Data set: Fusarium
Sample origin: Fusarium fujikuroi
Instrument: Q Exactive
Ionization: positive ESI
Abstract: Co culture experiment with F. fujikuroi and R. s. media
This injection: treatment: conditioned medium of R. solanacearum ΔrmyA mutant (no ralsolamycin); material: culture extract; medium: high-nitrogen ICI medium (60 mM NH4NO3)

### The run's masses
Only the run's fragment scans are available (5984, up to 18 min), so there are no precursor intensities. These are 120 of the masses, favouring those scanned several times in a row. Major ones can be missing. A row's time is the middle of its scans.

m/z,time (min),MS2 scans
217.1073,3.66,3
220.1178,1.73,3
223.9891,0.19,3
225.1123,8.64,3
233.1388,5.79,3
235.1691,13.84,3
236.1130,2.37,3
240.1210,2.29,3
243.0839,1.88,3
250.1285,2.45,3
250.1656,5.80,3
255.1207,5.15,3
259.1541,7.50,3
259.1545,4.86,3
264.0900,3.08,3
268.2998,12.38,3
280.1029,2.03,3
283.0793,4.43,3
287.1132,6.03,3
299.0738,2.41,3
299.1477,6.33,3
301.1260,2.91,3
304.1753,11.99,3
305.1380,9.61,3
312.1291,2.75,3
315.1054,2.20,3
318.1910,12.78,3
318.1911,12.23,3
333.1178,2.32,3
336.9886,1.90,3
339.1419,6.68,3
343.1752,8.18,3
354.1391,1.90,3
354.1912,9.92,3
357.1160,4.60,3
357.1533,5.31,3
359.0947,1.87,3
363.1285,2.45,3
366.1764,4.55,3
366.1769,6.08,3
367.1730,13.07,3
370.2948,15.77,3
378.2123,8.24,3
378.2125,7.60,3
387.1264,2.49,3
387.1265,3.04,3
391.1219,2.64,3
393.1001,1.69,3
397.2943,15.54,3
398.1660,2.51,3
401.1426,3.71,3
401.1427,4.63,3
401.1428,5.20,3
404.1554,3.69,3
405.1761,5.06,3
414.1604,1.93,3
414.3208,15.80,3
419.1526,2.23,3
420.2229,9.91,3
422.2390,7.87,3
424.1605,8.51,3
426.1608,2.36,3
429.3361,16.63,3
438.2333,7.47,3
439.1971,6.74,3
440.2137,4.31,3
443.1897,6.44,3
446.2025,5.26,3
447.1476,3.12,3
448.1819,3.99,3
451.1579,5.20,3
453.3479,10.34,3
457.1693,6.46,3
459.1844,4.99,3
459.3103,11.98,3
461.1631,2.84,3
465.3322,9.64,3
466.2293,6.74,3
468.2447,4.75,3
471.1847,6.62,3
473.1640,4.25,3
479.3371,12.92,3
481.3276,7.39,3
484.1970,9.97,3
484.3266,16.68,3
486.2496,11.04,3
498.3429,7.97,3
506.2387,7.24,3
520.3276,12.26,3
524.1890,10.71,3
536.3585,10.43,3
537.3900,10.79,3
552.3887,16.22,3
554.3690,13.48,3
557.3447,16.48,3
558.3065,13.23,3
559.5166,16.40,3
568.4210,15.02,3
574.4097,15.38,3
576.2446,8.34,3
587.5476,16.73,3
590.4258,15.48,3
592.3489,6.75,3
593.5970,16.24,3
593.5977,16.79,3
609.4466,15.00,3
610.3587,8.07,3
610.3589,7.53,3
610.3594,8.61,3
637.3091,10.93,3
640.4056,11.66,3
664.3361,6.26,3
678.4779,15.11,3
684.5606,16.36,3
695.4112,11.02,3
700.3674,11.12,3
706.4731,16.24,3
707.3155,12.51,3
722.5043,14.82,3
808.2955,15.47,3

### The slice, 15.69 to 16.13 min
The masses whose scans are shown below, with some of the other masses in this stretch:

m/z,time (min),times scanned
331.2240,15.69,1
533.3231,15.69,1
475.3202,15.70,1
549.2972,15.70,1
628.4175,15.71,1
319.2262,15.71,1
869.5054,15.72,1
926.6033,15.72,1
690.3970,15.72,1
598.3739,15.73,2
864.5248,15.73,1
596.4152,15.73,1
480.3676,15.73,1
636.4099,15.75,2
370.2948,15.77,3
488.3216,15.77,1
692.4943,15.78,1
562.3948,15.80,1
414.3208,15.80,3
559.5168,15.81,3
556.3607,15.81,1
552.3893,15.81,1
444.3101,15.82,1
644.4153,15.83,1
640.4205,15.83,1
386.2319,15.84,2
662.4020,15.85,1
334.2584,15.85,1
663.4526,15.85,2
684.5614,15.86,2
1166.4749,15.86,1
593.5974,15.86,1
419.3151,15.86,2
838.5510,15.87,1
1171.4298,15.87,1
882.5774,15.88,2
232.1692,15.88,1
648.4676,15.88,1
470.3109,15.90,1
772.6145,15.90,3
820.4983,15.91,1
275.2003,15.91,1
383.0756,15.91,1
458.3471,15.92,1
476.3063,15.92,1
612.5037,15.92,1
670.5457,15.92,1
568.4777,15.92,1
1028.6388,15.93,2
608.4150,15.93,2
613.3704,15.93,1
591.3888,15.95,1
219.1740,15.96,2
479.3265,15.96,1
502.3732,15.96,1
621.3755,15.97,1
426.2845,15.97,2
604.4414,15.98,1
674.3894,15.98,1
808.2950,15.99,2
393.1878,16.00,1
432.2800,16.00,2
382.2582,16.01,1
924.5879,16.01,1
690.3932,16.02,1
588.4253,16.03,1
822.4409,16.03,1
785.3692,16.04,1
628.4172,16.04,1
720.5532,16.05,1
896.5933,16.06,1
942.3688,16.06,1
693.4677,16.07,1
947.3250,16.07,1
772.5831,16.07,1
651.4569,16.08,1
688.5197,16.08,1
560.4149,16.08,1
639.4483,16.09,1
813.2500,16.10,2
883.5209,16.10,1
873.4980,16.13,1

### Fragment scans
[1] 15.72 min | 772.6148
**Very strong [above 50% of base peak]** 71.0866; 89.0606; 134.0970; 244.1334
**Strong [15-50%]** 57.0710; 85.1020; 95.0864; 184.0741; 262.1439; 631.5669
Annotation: Low-mass fragments fit 134.0970 C9H12N+, 95.0864 C7H11+, 89.0606 C4H9O2+, 85.1020 C6H13+, 71.0866 C5H11+, 57.0710 C4H9+. Often a marker: 89.0606 (polyethylene glycol unit); isomers are possible.

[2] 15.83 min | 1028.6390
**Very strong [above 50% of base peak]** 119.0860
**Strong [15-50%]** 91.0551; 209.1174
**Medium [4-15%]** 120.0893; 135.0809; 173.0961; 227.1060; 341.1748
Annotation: Low-mass fragments fit 119.0860 C9H11+, 91.0551 C7H7+. Often a marker: 91.0551 (benzyl or tropylium); isomers are possible.

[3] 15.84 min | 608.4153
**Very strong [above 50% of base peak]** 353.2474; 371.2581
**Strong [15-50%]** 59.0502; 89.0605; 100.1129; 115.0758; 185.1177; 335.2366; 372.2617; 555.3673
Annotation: Best ion formula, uncertain: C34H58NO8+.
Fragment ions:
m/z 59.0502 C3H7O+
m/z 115.0758 C6H11O2+
m/z 185.1177 C10H17O3+
m/z 371.2581 C24H35O3+
m/z 555.3673 C34H51O6+ (2 H2O + NH3 lost)

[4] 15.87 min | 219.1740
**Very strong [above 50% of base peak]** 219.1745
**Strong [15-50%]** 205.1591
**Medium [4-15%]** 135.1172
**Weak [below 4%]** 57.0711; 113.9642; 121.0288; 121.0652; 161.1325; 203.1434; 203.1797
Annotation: The ion is C15H23O+.
Ranked candidates:
2,6-di-tert-butyl-4-methoxyphenol, COc1cc(C(C)(C)C)c(O)c(C(C)(C)C)c1 as [M+H-H2O]+ (0.18)
3,5-Di-tert-butyl-4-hydroxybenzyl alcohol, CC(C)(C)c1cc(CO)cc(C(C)(C)C)c1O as [M+H-H2O]+ (0.09)
3,5-Di-tert-butylbenzaldehyde, CC(C)(C)c1cc(C=O)cc(C(C)(C)C)c1 as [M+H]+ (0.04)
not listed (0.69)
Fragment ions:
m/z 57.0711 C4H9+
m/z 121.0652 C8H9O+ (C7H14 lost)
m/z 135.1172 C10H15+ (C5H8O lost)
m/z 161.1325 C12H17+ (C3H6O lost)
m/z 203.1434 C14H19O+ (CH4 lost)
m/z 205.1591 C14H21O+ (CH2 lost)
m/z 219.1745 C15H23O+ (precursor)

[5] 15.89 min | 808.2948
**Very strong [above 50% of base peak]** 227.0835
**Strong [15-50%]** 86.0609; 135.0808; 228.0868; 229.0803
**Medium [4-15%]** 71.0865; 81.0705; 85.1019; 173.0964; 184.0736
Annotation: Low-mass fragments fit 86.0609 C4H8NO+, 85.1019 C6H13+, 81.0705 C6H9+, 71.0865 C5H11+.

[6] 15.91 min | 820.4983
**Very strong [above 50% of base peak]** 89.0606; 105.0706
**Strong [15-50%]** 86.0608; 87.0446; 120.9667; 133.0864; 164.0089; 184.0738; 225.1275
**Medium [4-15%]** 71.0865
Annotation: Low-mass fragments fit 105.0706 C8H9+, 89.0606 C4H9O2+, 87.0446 C4H7O2+, 86.0608 C4H8NO+, 71.0865 C5H11+. Often a marker: 89.0606 (polyethylene glycol unit); isomers are possible.

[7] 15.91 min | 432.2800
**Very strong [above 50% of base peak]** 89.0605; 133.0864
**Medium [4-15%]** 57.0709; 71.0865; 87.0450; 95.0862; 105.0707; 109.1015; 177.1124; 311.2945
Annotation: [M+NH4]+ of C18H38O10, probably Nonaethylene glycol, OCCOCCOCCOCCOCCOCCOCCOCCOCCO.
Ranked candidates for C18H38O10 [M+NH4]+:
Nonaethylene glycol, OCCOCCOCCOCCOCCOCCOCCOCCOCCO (0.84)
not listed (0.16)
Fragment ions:
m/z 57.0709 C4H9+
m/z 71.0865 C5H11+
m/z 87.0450 C4H7O2+
m/z 89.0605 C4H9O2+
m/z 95.0862 C7H11+
m/z 105.0707 C8H9+
m/z 109.1015 C8H13+
m/z 133.0864 C6H13O3+
m/z 177.1124 C8H17O4+

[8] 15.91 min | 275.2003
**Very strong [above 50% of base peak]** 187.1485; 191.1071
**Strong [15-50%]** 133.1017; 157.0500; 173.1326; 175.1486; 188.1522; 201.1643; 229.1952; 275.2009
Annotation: The ion is C18H27O2+.
Fragment ions:
m/z 133.1017 C10H13+
m/z 173.1326 C13H17+
m/z 175.1486 C13H19+
m/z 187.1485 C14H19+ (C4H8O2 lost)
m/z 191.1071 C12H15O2+ (C6H12 lost)
m/z 201.1643 C15H21+ (C3H6O2 lost)
m/z 229.1952 C17H25+ (CH2O2 lost)
m/z 275.2009 C18H27O2+ (precursor)

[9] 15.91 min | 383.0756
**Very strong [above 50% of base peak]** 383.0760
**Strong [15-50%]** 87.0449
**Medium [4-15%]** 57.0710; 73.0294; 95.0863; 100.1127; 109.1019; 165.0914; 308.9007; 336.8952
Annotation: Low-mass fragments fit 109.1019 C8H13+, 100.1127 C6H14N+, 95.0863 C7H11+, 87.0449 C4H7O2+, 73.0294 C3H5O2+, 57.0710 C4H9+.

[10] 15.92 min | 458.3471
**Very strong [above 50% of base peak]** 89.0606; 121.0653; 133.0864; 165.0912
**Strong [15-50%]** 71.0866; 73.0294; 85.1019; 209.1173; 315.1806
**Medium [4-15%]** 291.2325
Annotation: The ion is C25H48NO6+. Class: Benzene and substituted derivatives.
Fragment ions:
m/z 71.0866 C5H11+
m/z 73.0294 C3H5O2+
m/z 85.1019 C6H13+
m/z 121.0653 C8H9O+
m/z 165.0912 C10H13O2+
m/z 209.1173 C12H17O3+
m/z 315.1806 C16H27O6+

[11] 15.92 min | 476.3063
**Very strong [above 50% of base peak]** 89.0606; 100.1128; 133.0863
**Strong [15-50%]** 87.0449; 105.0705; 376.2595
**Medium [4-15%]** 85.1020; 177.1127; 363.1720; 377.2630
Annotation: The ion is C20H46NO11+. Class: Organooxygen compounds.
Fragment ions:
m/z 85.1020 C6H13+
m/z 87.0449 C4H7O2+
m/z 89.0606 C4H9O2+
m/z 105.0705 C8H9+
m/z 133.0863 C6H13O3+
m/z 177.1127 C8H17O4+

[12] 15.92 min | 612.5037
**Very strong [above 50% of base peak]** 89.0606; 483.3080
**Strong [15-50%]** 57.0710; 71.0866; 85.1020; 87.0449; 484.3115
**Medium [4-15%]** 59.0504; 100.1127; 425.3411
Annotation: The ion is C32H70NO9+.
Fragment ions:
m/z 57.0710 C4H9+
m/z 59.0504 C3H7O+
m/z 71.0866 C5H11+
m/z 85.1020 C6H13+
m/z 87.0449 C4H7O2+

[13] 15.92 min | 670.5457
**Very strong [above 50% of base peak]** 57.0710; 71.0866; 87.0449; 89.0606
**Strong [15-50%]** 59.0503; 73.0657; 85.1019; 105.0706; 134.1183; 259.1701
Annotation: The ion is C35H76NO10+. Class: Organooxygen compounds.
Fragment ions:
m/z 57.0710 C4H9+
m/z 59.0503 C3H7O+
m/z 71.0866 C5H11+
m/z 73.0657 C4H9O+
m/z 85.1019 C6H13+
m/z 87.0449 C4H7O2+
m/z 105.0706 C8H9+
m/z 259.1701 C17H23O2+

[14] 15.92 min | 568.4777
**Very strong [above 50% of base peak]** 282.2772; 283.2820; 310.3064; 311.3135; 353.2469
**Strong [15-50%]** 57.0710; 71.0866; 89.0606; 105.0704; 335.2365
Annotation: Best ion formula, uncertain: C30H66NO8+. Much of the strong signal is not assigned to this ion.

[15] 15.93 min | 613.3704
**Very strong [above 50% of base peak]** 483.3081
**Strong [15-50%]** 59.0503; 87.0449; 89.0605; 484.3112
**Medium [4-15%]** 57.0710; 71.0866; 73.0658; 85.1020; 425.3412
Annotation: Low-mass fragments fit 89.0605 C4H9O2+, 87.0449 C4H7O2+, 85.1020 C6H13+, 73.0658 C4H9O+, 71.0866 C5H11+, 59.0503 C3H7O+, 57.0710 C4H9+. Often a marker: 89.0605 (polyethylene glycol unit); isomers are possible.

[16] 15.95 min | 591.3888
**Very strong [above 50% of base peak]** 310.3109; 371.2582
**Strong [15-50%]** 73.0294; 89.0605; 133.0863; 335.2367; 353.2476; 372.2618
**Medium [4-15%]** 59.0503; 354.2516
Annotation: Best ion formula, uncertain: C34H55O8+. This ion alone may not settle the call.
Fragment ions:
m/z 59.0503 C3H7O+
m/z 73.0294 C3H5O2+
m/z 353.2476 C24H33O2+
m/z 371.2582 C24H35O3+

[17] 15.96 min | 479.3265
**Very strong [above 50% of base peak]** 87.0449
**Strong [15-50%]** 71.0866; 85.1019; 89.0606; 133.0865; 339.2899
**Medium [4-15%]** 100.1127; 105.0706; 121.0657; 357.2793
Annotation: Low-mass fragments fit 121.0657 C8H9O+, 105.0706 C8H9+, 100.1127 C6H14N+, 89.0606 C4H9O2+, 87.0449 C4H7O2+, 85.1019 C6H13+, 71.0866 C5H11+. Often a marker: 89.0606 (polyethylene glycol unit); isomers are possible.

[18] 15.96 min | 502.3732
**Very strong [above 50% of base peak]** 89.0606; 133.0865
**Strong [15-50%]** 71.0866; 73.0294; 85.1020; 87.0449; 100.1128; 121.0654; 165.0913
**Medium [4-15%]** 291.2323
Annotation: The ion is C27H52NO7+. Class: Phenol ethers. A better scan would help confirm this.
Fragment ions:
m/z 71.0866 C5H11+
m/z 73.0294 C3H5O2+
m/z 85.1020 C6H13+
m/z 87.0449 C4H7O2+
m/z 121.0654 C8H9O+
m/z 165.0913 C10H13O2+

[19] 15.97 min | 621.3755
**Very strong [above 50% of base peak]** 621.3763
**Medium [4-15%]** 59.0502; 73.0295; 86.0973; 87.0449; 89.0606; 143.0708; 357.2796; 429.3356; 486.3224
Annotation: Low-mass fragments fit 89.0606 C4H9O2+, 87.0449 C4H7O2+, 86.0973 C5H12N+, 73.0295 C3H5O2+, 59.0502 C3H7O+. Often a marker: 89.0606 (polyethylene glycol unit), 86.0973 (leucine or isoleucine immonium); isomers are possible.

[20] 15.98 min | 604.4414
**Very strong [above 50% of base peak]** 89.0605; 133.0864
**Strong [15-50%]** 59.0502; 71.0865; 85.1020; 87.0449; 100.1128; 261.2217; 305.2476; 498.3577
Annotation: The ion is C32H62NO9+. Class: Phenol ethers.
Fragment ions:
m/z 59.0502 C3H7O+
m/z 71.0865 C5H11+
m/z 85.1020 C6H13+
m/z 87.0449 C4H7O2+
m/z 261.2217 C18H29O+
m/z 305.2476 C20H33O2+
m/z 498.3577 C28H50O7+•

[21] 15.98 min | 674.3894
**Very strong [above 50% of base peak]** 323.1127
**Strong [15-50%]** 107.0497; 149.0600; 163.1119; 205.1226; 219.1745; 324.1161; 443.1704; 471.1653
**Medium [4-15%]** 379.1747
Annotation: C37H56NO10+; most likely C37H52O10 as [M+NH4]+. No structure assigned.
Fragment ions:
m/z 107.0497 C7H7O+
m/z 149.0600 C9H9O2+
m/z 163.1119 C11H15O+
m/z 205.1226 C13H17O2+
m/z 219.1745 C15H23O+
m/z 323.1127 C16H19O7+
m/z 379.1747 C20H27O7+
m/z 443.1704 C24H27O8+

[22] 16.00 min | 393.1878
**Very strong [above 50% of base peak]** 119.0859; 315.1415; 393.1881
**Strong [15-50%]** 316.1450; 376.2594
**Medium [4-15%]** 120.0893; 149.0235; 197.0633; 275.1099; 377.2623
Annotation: Losses from the precursor: C6H6 to 315.1415. Low-mass fragments fit 119.0859 C9H11+.

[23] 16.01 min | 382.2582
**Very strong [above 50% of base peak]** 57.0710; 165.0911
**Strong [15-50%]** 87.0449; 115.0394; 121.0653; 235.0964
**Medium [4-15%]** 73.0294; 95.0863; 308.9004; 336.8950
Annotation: C21H36NO5+; most likely C21H32O5 as [M+NH4]+. No structure assigned.
Fragment ions:
m/z 57.0710 C4H9+
m/z 73.0294 C3H5O2+
m/z 87.0449 C4H7O2+
m/z 95.0863 C7H11+
m/z 115.0394 C5H7O3+
m/z 121.0653 C8H9O+
m/z 165.0911 C10H13O2+

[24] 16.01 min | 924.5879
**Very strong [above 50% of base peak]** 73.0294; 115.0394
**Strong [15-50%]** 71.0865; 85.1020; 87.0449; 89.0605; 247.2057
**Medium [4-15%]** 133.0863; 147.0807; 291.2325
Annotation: Low-mass fragments fit 115.0394 C5H7O3+, 89.0605 C4H9O2+, 87.0449 C4H7O2+, 85.1020 C6H13+, 73.0294 C3H5O2+, 71.0865 C5H11+. Often a marker: 89.0605 (polyethylene glycol unit); isomers are possible.

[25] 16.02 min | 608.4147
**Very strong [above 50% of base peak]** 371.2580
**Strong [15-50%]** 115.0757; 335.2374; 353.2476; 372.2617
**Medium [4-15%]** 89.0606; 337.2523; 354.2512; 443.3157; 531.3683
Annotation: Best ion formula, uncertain: C34H58NO8+.
Fragment ions:
m/z 115.0757 C6H11O2+
m/z 371.2580 C24H35O3+
m/z 443.3157 C28H43O4+
m/z 531.3683 C32H51O6+ (C2H7NO2 lost)

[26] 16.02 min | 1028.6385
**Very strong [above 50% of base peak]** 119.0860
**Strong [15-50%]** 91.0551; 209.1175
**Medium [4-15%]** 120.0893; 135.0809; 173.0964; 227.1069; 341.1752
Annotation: Low-mass fragments fit 119.0860 C9H11+, 91.0551 C7H7+. Often a marker: 91.0551 (benzyl or tropylium); isomers are possible.

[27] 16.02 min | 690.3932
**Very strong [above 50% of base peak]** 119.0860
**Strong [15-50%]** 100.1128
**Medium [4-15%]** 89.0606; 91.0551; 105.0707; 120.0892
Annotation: Low-mass fragments fit 119.0860 C9H11+, 100.1128 C6H14N+, 91.0551 C7H7+, 89.0606 C4H9O2+.

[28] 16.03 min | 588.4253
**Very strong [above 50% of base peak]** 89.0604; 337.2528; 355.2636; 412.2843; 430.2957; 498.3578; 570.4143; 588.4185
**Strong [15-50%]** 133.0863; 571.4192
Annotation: Best ion formula, uncertain: C35H58NO6+.
Fragment ions:
m/z 337.2528 C24H33O+
m/z 355.2636 C24H35O2+
m/z 412.2843 C26H38NO3+
m/z 430.2957 C26H40NO4+
m/z 498.3578 C31H48NO4+ (C4H10O2 lost)
m/z 570.4143 C35H56NO5+ (H2O lost)

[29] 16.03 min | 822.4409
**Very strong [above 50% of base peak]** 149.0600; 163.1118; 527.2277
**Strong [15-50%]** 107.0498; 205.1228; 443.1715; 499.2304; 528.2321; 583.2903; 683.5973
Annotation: Unknown.

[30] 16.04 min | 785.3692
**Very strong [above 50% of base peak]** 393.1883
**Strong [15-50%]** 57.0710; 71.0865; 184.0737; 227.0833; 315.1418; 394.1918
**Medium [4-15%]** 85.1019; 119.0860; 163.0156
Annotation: Possibly a dimer of the ion at 393.1883. Low-mass fragments fit 119.0860 C9H11+, 85.1019 C6H13+, 71.0865 C5H11+, 57.0710 C4H9+.

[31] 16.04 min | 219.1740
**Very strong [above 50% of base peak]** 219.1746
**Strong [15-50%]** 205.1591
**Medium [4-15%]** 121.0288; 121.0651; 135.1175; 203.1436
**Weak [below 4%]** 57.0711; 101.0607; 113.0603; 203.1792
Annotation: The ion is C15H23O+.
Ranked candidates:
2,6-di-tert-butyl-4-methoxyphenol, COc1cc(C(C)(C)C)c(O)c(C(C)(C)C)c1 as [M+H-H2O]+ (0.18)
3,5-Di-tert-butyl-4-hydroxybenzyl alcohol, CC(C)(C)c1cc(CO)cc(C(C)(C)C)c1O as [M+H-H2O]+ (0.09)
3,5-Di-tert-butylbenzaldehyde, CC(C)(C)c1cc(C=O)cc(C(C)(C)C)c1 as [M+H]+ (0.04)
not listed (0.69)
Fragment ions:
m/z 57.0711 C4H9+
m/z 121.0651 C8H9O+ (C7H14 lost)
m/z 135.1175 C10H15+ (C5H8O lost)
m/z 203.1436 C14H19O+ (CH4 lost)
m/z 205.1591 C14H21O+ (CH2 lost)
m/z 219.1746 C15H23O+ (precursor)

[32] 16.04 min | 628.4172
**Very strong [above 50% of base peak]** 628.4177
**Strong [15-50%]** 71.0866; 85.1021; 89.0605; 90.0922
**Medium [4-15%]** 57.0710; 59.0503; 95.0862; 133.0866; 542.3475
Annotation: Low-mass fragments fit 95.0862 C7H11+, 90.0922 C4H12NO+, 89.0605 C4H9O2+, 85.1021 C6H13+, 71.0866 C5H11+, 59.0503 C3H7O+, 57.0710 C4H9+. Often a marker: 89.0605 (polyethylene glycol unit); isomers are possible. Ranked ion formulas (unconfirmed): C30H63NO10P+ 0.13.

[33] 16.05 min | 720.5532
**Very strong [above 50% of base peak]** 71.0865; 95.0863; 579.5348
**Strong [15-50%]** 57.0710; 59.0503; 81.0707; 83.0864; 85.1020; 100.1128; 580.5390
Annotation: The ion is C39H79NO8P+. Class: Glycerophospholipids.
Fragment ions:
m/z 57.0710 C4H9+
m/z 59.0503 C3H7O+
m/z 71.0865 C5H11+
m/z 81.0707 C6H9+
m/z 83.0864 C6H11+
m/z 85.1020 C6H13+
m/z 95.0863 C7H11+
m/z 100.1128 C6H14N+
m/z 579.5348 C37H71O4+

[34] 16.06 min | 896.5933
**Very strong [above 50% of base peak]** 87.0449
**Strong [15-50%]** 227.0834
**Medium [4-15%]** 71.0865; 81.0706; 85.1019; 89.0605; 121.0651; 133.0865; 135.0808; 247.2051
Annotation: C45H86NO16+; most likely C45H82O16 as [M+NH4]+. No structure assigned.
Ranked candidates for C45H82O16 [M+NH4]+:
CCCCCCCCCc1ccc(OCCOCCOCCOCCOCCOCCOCCOCCOCCOCCOCCOCCOCCOCCOC(C)=O)cc1 (in silico) (0.22)
not listed (0.78)
Fragment ions:
m/z 71.0865 C5H11+
m/z 81.0706 C6H9+
m/z 85.1019 C6H13+
m/z 87.0449 C4H7O2+
m/z 89.0605 C4H9O2+
m/z 121.0651 C8H9O+
m/z 133.0865 C6H13O3+
m/z 135.0808 C9H11O+
m/z 247.2051 C17H27O+

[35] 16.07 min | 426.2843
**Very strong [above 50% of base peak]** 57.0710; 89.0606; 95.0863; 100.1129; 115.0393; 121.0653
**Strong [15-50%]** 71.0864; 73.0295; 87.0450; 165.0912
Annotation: Best ion formula, uncertain: C23H40NO6+.
Fragment ions:
m/z 57.0710 C4H9+
m/z 71.0864 C5H11+
m/z 73.0295 C3H5O2+
m/z 87.0450 C4H7O2+
m/z 95.0863 C7H11+
m/z 115.0393 C5H7O3+
m/z 121.0653 C8H9O+
m/z 165.0912 C10H13O2+

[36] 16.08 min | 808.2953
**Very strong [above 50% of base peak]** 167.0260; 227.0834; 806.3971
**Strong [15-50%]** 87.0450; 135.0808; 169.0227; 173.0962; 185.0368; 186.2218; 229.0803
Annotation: Low-mass fragments fit 87.0450 C4H7O2+.

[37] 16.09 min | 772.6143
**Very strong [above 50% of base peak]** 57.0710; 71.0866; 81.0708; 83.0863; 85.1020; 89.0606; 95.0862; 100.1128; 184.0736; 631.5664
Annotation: Low-mass fragments fit 100.1128 C6H14N+, 95.0862 C7H11+, 89.0606 C4H9O2+, 85.1020 C6H13+, 83.0863 C6H11+, 81.0708 C6H9+, 71.0866 C5H11+, 57.0710 C4H9+. Often a marker: 89.0606 (polyethylene glycol unit); isomers are possible.

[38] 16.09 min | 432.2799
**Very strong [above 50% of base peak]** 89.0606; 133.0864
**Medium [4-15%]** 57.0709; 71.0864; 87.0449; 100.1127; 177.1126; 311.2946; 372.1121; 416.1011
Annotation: [M+NH4]+ of C18H38O10, probably Nonaethylene glycol, OCCOCCOCCOCCOCCOCCOCCOCCOCCO.
Ranked candidates for C18H38O10 [M+NH4]+:
Nonaethylene glycol, OCCOCCOCCOCCOCCOCCOCCOCCOCCO (0.83)
not listed (0.17)
Fragment ions:
m/z 57.0709 C4H9+
m/z 71.0864 C5H11+
m/z 87.0449 C4H7O2+
m/z 89.0606 C4H9O2+
m/z 133.0864 C6H13O3+
m/z 177.1126 C8H17O4+

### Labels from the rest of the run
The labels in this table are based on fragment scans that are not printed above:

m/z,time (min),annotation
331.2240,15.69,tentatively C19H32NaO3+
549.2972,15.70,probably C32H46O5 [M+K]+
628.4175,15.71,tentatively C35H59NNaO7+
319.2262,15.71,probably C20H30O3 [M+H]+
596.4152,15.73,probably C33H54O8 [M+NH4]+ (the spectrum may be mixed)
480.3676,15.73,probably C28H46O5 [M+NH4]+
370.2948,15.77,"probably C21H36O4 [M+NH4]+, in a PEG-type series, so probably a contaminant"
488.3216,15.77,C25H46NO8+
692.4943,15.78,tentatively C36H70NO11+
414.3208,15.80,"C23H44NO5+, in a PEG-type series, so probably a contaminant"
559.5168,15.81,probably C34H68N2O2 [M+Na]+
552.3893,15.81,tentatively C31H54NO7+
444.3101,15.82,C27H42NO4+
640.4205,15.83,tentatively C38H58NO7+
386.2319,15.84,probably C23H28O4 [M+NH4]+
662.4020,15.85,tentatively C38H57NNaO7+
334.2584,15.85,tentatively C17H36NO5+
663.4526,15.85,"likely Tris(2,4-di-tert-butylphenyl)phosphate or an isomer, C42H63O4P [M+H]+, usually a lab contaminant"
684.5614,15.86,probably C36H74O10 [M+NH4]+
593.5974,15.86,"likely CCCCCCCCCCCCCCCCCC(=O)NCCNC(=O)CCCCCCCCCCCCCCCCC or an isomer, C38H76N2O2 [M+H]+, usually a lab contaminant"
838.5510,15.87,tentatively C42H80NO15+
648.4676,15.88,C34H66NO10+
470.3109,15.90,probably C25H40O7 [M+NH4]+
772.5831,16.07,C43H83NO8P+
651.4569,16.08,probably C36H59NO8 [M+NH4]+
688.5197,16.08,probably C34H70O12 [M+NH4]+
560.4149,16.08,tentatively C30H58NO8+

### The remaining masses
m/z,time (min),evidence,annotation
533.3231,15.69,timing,probably [M+Na]+ of the molecule that gives 549.2972 (C32H46O5)
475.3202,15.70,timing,probably [M+H-2H2O]+ of the molecule that gives 549.2972 (C32H46O5)
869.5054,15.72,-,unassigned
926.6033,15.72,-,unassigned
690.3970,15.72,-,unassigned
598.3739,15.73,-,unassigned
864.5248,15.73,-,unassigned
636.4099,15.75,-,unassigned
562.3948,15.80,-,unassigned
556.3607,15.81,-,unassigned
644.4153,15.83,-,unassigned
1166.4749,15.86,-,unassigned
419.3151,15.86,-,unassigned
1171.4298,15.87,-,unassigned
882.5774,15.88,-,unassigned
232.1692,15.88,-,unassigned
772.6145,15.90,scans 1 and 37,unassigned
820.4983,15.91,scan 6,unassigned
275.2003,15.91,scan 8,C18H27O2+
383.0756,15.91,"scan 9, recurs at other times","unassigned (perhaps background, or a peak's tail)"
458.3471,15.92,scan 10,C25H48NO6+
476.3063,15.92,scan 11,C20H46NO11+
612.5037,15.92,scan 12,C32H70NO9+
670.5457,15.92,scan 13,C35H76NO10+
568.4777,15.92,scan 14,tentatively C30H66NO8+ (the spectrum may be mixed)
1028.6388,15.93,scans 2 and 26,unassigned
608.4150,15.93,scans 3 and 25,tentatively C34H58NO8+
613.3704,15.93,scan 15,unassigned
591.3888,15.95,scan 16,tentatively C34H55O8+
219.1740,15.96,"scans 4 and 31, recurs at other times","C15H23O+ (perhaps background, or a peak's tail)"
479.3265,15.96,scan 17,unassigned
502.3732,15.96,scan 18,probably C27H52NO7+
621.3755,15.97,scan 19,unassigned
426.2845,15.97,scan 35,tentatively C23H40NO6+
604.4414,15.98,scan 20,C32H62NO9+
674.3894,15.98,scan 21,probably C37H52O10 [M+NH4]+
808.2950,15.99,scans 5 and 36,unassigned
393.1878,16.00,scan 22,unassigned
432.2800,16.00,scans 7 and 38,"likely Nonaethylene glycol, C18H38O10 [M+NH4]+, usually a lab contaminant"
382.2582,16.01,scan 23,probably C21H32O5 [M+NH4]+
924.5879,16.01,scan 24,unassigned
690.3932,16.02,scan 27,unassigned
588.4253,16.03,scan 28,tentatively C35H58NO6+
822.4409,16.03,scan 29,unassigned
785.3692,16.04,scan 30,unassigned
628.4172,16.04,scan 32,unassigned
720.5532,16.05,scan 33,C39H79NO8P+
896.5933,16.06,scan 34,probably C45H82O16 [M+NH4]+
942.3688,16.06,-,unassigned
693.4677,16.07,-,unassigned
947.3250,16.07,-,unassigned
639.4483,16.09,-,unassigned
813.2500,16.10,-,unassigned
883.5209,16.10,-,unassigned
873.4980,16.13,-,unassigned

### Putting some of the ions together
- At 15.70 min, 3 masses probably come from one molecule, C32H46O5: 549.2972 [M+K]+, 533.3231 [M+Na]+ and 475.3202 [M+H-2H2O]+.